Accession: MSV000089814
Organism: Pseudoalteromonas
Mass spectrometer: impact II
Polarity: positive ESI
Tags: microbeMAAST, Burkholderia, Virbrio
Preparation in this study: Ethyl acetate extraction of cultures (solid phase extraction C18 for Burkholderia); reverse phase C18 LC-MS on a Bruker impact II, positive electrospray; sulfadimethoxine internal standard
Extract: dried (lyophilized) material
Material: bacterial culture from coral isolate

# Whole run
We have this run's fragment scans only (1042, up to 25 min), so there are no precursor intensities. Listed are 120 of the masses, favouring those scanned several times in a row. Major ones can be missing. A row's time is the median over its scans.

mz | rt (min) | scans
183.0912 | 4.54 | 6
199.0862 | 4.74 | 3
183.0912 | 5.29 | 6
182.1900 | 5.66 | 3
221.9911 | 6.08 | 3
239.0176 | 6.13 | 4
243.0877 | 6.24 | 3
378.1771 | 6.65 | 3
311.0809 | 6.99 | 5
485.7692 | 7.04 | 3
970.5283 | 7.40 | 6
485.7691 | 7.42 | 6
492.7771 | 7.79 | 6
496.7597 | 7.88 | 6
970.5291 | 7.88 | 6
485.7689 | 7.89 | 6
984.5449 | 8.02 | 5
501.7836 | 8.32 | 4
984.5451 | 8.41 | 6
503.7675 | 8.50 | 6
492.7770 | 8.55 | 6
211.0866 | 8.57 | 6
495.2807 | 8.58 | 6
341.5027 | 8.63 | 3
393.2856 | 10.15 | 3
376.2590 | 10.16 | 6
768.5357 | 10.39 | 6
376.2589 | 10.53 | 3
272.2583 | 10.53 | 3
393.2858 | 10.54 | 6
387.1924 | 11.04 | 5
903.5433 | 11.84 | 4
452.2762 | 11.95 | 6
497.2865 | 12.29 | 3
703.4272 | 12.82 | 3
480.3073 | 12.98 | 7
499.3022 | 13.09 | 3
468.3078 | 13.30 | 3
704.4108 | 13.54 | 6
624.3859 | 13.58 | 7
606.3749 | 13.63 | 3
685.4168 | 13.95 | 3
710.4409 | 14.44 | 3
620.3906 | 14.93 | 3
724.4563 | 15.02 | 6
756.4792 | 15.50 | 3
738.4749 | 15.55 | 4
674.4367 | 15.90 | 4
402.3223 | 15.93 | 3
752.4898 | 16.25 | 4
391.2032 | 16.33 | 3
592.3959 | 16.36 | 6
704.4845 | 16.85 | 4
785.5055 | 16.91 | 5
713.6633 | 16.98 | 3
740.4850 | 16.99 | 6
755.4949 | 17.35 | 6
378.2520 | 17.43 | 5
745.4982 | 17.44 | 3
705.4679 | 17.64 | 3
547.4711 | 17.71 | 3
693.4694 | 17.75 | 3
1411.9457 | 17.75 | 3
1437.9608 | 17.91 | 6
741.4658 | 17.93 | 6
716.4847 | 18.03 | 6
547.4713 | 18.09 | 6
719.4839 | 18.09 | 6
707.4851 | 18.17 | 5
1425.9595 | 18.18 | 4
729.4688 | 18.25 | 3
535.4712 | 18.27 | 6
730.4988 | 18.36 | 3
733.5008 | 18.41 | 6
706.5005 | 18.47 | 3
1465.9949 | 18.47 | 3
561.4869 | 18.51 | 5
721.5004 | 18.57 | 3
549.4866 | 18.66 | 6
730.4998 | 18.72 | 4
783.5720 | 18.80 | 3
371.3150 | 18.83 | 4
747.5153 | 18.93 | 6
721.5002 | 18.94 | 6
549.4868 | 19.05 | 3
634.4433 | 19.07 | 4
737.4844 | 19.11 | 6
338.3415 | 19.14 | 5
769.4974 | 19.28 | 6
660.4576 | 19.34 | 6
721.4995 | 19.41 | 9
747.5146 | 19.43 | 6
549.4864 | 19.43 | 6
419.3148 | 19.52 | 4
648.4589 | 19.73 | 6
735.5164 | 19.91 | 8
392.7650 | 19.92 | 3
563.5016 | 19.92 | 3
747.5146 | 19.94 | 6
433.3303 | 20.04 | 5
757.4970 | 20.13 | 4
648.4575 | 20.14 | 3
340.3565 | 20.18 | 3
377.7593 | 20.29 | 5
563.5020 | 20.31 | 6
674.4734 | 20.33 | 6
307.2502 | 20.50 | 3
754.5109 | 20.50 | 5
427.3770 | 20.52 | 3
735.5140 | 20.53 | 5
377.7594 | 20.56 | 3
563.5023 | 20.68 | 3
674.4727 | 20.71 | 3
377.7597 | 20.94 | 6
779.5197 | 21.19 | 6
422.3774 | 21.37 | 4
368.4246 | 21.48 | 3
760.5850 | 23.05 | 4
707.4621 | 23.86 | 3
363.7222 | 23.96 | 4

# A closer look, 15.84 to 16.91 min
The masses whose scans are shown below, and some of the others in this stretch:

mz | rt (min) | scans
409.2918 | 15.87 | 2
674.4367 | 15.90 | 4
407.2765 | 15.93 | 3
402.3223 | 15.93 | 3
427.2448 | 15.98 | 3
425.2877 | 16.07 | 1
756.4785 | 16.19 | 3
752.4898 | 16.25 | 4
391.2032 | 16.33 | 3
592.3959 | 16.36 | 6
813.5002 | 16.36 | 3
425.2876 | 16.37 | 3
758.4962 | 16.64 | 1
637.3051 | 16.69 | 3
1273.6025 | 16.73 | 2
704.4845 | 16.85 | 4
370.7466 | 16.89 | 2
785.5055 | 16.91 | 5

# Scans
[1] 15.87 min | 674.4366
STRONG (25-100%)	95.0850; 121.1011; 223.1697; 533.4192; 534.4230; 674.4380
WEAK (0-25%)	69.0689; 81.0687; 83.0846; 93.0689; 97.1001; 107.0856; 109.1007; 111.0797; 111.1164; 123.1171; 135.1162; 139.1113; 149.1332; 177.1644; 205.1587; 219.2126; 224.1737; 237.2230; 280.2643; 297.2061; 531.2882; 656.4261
Tentatively the lipid PE 30:3;O (C35H64NO9P, [M+H]+). Confidence 0.76.
Peaks:
  69.0689: C5H9+
  81.0687: C6H9+
  83.0846: C6H11+
  93.0689: C7H9+
  95.0850: C7H11+
  97.1001: C7H13+
  107.0856: C8H11+
  109.1007: C8H13+
  111.0797: C7H11O+
  111.1164: C8H15+
  123.1171: C9H15+
  135.1162: C10H15+
  139.1113: C9H15O+
  205.1587: C14H21O+
  297.2061: C17H29O4+
  533.4192: C33H57O5+
  656.4261: C35H63NO8P+
  674.4380: C35H65NO9P+ precursor

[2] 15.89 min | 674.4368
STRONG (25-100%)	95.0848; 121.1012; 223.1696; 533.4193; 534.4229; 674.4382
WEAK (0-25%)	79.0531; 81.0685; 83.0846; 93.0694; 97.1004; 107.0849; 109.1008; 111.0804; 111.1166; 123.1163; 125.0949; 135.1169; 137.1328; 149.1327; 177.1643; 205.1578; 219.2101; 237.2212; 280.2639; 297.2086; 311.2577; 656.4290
Tentatively the lipid PE 30:3;O (C35H64NO9P, [M+H]+). Confidence 0.76.
Peaks:
  79.0531: C6H7+
  81.0685: C6H9+
  83.0846: C6H11+
  93.0694: C7H9+
  95.0848: C7H11+
  97.1004: C7H13+
  107.0849: C8H11+
  109.1008: C8H13+
  111.0804: C7H11O+
  111.1166: C8H15+
  123.1163: C9H15+
  125.0949: C8H13O+
  135.1169: C10H15+
  137.1328: C10H17+
  149.1327: C11H17+
  205.1578: C14H21O+
  219.2101: C16H27+
  237.2212: C16H29O+
  297.2086: C20H27NO+•
  311.2577: C19H35O3+
  533.4193: C33H57O5+
  656.4290: C35H63NO8P+
  674.4382: C35H65NO9P+ precursor

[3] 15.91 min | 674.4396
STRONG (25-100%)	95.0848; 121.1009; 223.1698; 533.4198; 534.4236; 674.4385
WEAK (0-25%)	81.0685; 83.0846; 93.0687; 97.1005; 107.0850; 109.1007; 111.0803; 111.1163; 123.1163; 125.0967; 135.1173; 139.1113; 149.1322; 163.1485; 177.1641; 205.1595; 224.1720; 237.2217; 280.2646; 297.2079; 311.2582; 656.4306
Tentatively the lipid PE 30:3;O (C35H64NO9P, [M+H]+). Confidence 0.76.
Peaks:
  81.0685: C6H9+
  83.0846: C6H11+
  93.0687: C7H9+
  95.0848: C7H11+
  97.1005: C7H13+
  107.0850: C8H11+
  109.1007: C8H13+
  111.0803: C7H11O+
  111.1163: C8H15+
  123.1163: C9H15+
  139.1113: C9H15O+
  149.1322: C11H17+
  311.2582: C19H35O3+
  533.4198: C33H57O5+
  674.4385: C35H65NO9P+ precursor

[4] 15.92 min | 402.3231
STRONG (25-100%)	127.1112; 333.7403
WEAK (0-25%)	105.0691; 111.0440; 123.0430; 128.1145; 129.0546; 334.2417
Fragments with one fitting formula: 129.0546 C6H9O3+, 127.1112 C8H15O+, 105.0691 C8H9+.

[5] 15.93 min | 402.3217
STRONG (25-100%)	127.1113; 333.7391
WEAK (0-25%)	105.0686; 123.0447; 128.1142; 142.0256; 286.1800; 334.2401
Tentative formulas, best first: C22H44NO5+, score 0.40. Fragments with one fitting formula: 127.1113 C8H15O+, 105.0686 C8H9+.

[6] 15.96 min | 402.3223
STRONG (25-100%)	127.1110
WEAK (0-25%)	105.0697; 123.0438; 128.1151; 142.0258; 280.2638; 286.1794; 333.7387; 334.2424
Tentative formulas, best first: C22H44NO5+, score 0.34. Fragments with one fitting formula: 105.0697 C8H9+.

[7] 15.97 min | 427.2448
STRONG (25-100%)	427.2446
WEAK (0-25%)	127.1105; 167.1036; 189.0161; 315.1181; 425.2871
Ion formula C24H36NaO5+; adduct and structure open. This scan alone may not settle the call.

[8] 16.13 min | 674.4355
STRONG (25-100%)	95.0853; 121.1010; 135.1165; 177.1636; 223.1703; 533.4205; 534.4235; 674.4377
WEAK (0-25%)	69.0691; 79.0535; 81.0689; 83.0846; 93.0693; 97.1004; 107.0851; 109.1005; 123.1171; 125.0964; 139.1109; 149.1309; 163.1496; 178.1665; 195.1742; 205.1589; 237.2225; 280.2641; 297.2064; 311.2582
Tentatively the lipid PE 30:3;O (C35H64NO9P, [M+H]+). Confidence 0.76.
Peaks:
  69.0691: C5H9+
  79.0535: C6H7+
  81.0689: C6H9+
  83.0846: C6H11+
  93.0693: C7H9+
  95.0853: C7H11+
  97.1004: C7H13+
  107.0851: C8H11+
  109.1005: C8H13+
  123.1171: C9H15+
  125.0964: C8H13O+
  135.1165: C10H15+
  139.1109: C9H15O+
  149.1309: C11H17+
  177.1636: C13H21+
  195.1742: C13H23O+
  311.2582: C19H35O3+
  533.4205: C33H57O5+
  674.4377: C35H65NO9P+ precursor

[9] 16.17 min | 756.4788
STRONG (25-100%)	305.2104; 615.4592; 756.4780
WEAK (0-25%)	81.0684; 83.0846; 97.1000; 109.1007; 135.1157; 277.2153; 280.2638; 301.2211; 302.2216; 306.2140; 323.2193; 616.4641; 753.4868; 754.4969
Neutral losses: C2H8NO4P to 615.4592. Fragments with one fitting formula: 135.1157 C10H15+, 109.1007 C8H13+.

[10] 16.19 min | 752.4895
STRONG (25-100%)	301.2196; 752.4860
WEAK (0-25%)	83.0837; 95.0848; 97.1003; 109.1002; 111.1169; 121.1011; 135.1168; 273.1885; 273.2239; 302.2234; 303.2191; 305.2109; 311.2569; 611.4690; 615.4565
Neutral losses: C2H8NO4P to 611.4690. Fragments with one fitting formula: 95.0848 C7H11+.

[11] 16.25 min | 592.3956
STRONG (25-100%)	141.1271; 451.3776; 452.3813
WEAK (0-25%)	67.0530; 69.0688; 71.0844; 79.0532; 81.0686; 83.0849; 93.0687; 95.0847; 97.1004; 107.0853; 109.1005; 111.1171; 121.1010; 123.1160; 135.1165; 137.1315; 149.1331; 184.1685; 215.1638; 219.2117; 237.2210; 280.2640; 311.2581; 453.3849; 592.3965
Level 3: PE 25:1 | C30H58NO8P | [M+H]+.
Peaks:
  71.0844: C5H11+
  81.0686: C6H9+
  83.0849: C6H11+
  93.0687: C7H9+
  95.0847: C7H11+
  97.1004: C7H13+
  109.1005: C8H13+
  123.1160: C9H15+
  135.1165: C10H15+
  141.1271: C9H17O+
  215.1638: C12H23O3+
  237.2210: C16H29O+
  451.3776: C28H51O4+
  592.3965: C30H59NO8P+ precursor

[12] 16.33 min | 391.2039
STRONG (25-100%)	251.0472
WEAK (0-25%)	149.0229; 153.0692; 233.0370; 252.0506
Tentative formulas, best first: C21H31N2O3S+, score 0.37.

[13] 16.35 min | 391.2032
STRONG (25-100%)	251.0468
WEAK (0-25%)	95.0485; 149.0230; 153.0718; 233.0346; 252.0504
Likely Isodecyl diphenyl phosphate, CC(C)CCCCCCCOP(=O)(Oc1ccccc1)Oc1ccccc1 (C22H31O4P, [M+H]+). Confidence 0.78. Class: Organic phosphoric acids and derivatives.
Candidates for C22H31O4P [M+H]+, with the chance of each:
  Isodecyl diphenyl phosphate, CC(C)CCCCCCCOP(=O)(Oc1ccccc1)Oc1ccccc1 (0.78)
  3,7-dimethyloctyl diphenyl phosphate, CC(C)CCCC(C)CCOP(=O)(Oc1ccccc1)Oc1ccccc1 (0.05)
  decyl diphenyl phosphate, CCCCCCCCCCOP(=O)(Oc1ccccc1)Oc1ccccc1 (0.03)
  something else (0.14)
Peaks:
  251.0468: C12H12O4P+

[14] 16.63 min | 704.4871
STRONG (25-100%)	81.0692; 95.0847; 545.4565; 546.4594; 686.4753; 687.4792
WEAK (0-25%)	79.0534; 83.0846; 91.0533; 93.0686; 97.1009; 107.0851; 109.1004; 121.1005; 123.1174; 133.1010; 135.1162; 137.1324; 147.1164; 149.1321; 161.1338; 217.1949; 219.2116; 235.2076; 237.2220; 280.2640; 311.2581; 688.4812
Tentative formulas, best first: C44H66NO6+, score 0.55; C37H71NO9P+, score 0.40. If right, neutral C44H65NO6, [M+H]+. If C44H66NO6+: assigned ions: 686.4753 C44H64NO5+, 311.2581 C19H35O3+, 217.1949 C16H25+, 149.1321 C11H17+, 147.1164 C11H15+, 137.1324 C10H17+, 135.1162 C10H15+, 133.1010 C10H13+, 109.1004 C8H13+, 107.0851 C8H11+, 97.1009 C7H13+, 95.0847 C7H11+, 93.0686 C7H9+, 91.0533 C7H7+, 83.0846 C6H11+, 81.0692 C6H9+, 79.0534 C6H7+. Neutral losses: H2O to 686.4753.

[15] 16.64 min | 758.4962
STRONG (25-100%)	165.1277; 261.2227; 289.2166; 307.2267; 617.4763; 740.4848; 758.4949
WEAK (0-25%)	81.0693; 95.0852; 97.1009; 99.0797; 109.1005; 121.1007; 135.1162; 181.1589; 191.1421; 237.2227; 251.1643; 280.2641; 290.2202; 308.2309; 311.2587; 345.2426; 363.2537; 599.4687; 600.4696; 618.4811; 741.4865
Neutral losses: H2O to 740.4848, C2H8NO4P to 617.4763. Fragments with one fitting formula: 135.1162 C10H15+, 109.1005 C8H13+, 97.1009 C7H13+, 95.0852 C7H11+, 81.0693 C6H9+.

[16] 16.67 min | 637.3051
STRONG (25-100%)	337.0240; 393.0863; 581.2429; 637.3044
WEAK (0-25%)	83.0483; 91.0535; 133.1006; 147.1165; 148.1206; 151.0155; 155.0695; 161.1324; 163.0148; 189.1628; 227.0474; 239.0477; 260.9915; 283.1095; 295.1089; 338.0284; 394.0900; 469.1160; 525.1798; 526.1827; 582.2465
Likely formula C33H50O8P2 ([M+H]+, ion C33H51O8P2+). Confidence 0.80. Class: Organic phosphoric acids and derivatives.
Candidates for C33H50O8P2 [M+H]+, with the chance of each:
  CC(C)(C)c1ccc(OP2(=O)OCC3(CO2)COP(=O)(Oc2ccc(C(C)(C)C)cc2C(C)(C)C)OC3)c(C(C)(C)C)c1 (0.48)
  something else (0.52)
Peaks:
  83.0483: C5H7O+
  147.1165: C11H15+
  163.0148: C5H8O4P+
  337.0240: C18H10O5P+
  393.0863: C15H23O8P2+
  469.1160: C21H27O8P2+
  525.1798: C25H35O8P2+
  581.2429: C29H43O8P2+
  637.3044: C33H51O8P2+ precursor

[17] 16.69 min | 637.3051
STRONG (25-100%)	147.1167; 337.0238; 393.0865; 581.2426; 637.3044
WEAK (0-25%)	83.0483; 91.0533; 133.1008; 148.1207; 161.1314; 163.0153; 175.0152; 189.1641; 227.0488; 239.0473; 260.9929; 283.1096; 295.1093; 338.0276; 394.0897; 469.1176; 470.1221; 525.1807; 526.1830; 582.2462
Best ion formula, uncertain: C33H51O8P2+. Confidence 0.58.
Candidates for C33H50O8P2 [M+H]+, with the chance of each:
  CC(C)(C)c1ccc(OP2(=O)OCC3(CO2)COP(=O)(Oc2ccc(C(C)(C)C)cc2C(C)(C)C)OC3)c(C(C)(C)C)c1 (0.28)
  something else (0.72)
Peaks:
  83.0483: C5H7O+
  147.1167: C11H15+
  163.0153: C5H8O4P+
  393.0865: C15H23O8P2+
  469.1176: C21H27O8P2+
  581.2426: C29H43O8P2+
  637.3044: C33H51O8P2+ precursor

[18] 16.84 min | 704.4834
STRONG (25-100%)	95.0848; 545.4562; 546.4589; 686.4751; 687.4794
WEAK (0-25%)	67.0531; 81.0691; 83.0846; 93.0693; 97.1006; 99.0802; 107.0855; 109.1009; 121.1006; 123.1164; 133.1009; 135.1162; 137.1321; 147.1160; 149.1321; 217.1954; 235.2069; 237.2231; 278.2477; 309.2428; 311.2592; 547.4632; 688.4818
Tentative formulas, best first: C37H71NO9P+, score 0.73; C44H66NO6+, score 0.21. If right, neutral C37H70NO9P, [M+H]+. If C37H71NO9P+: assigned product ions: 686.4751 C37H69NO8P+, 545.4562 C35H61O4+, 278.2477 C18H32NO+, 149.1321 C11H17+, 147.1160 C11H15+, 137.1321 C10H17+, 135.1162 C10H15+, 133.1009 C10H13+, 123.1164 C9H15+, 109.1009 C8H13+, 107.0855 C8H11+, 99.0802 C6H11O+, 97.1006 C7H13+, 95.0848 C7H11+, 93.0693 C7H9+, 83.0846 C6H11+, 81.0691 C6H9+, 67.0531 C5H7+.

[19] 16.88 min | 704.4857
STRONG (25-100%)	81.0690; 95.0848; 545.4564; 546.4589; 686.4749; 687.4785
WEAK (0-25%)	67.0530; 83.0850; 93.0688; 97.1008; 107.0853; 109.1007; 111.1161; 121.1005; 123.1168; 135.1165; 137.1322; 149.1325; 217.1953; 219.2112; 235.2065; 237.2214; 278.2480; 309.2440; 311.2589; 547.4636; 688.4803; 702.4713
Ion C37H71NO9P+; neutral C37H70NO9P, RDBE 4; structure open.
Peaks:
  67.0530: C5H7+
  81.0690: C6H9+
  83.0850: C6H11+
  93.0688: C7H9+
  95.0848: C7H11+
  97.1008: C7H13+
  107.0853: C8H11+
  109.1007: C8H13+
  111.1161: C8H15+
  123.1168: C9H15+
  135.1165: C10H15+
  137.1322: C10H17+
  149.1325: C11H17+
  237.2214: C16H29O+
  278.2480: C18H32NO+
  311.2589: C22H33N+•
  545.4564: C35H61O4+
  686.4749: C37H69NO8P+

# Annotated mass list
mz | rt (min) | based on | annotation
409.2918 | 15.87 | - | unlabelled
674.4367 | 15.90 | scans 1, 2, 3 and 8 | tentatively PE 30:3;O, C35H64NO9P [M+H]+
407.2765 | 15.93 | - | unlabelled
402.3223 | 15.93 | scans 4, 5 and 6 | unlabelled
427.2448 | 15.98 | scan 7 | probably C24H36NaO5+
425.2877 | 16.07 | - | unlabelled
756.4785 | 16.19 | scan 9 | unlabelled
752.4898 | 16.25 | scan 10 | unlabelled
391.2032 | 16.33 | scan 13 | likely Isodecyl diphenyl phosphate, C22H31O4P [M+H]+, usually a lab contaminant
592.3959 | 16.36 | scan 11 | PE 25:1, C30H58NO8P [M+H]+
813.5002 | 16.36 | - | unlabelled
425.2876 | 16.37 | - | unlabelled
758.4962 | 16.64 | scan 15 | unlabelled
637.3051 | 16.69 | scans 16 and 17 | probably C33H50O8P2 [M+H]+
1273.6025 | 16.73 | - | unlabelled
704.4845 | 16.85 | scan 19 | C37H71NO9P+
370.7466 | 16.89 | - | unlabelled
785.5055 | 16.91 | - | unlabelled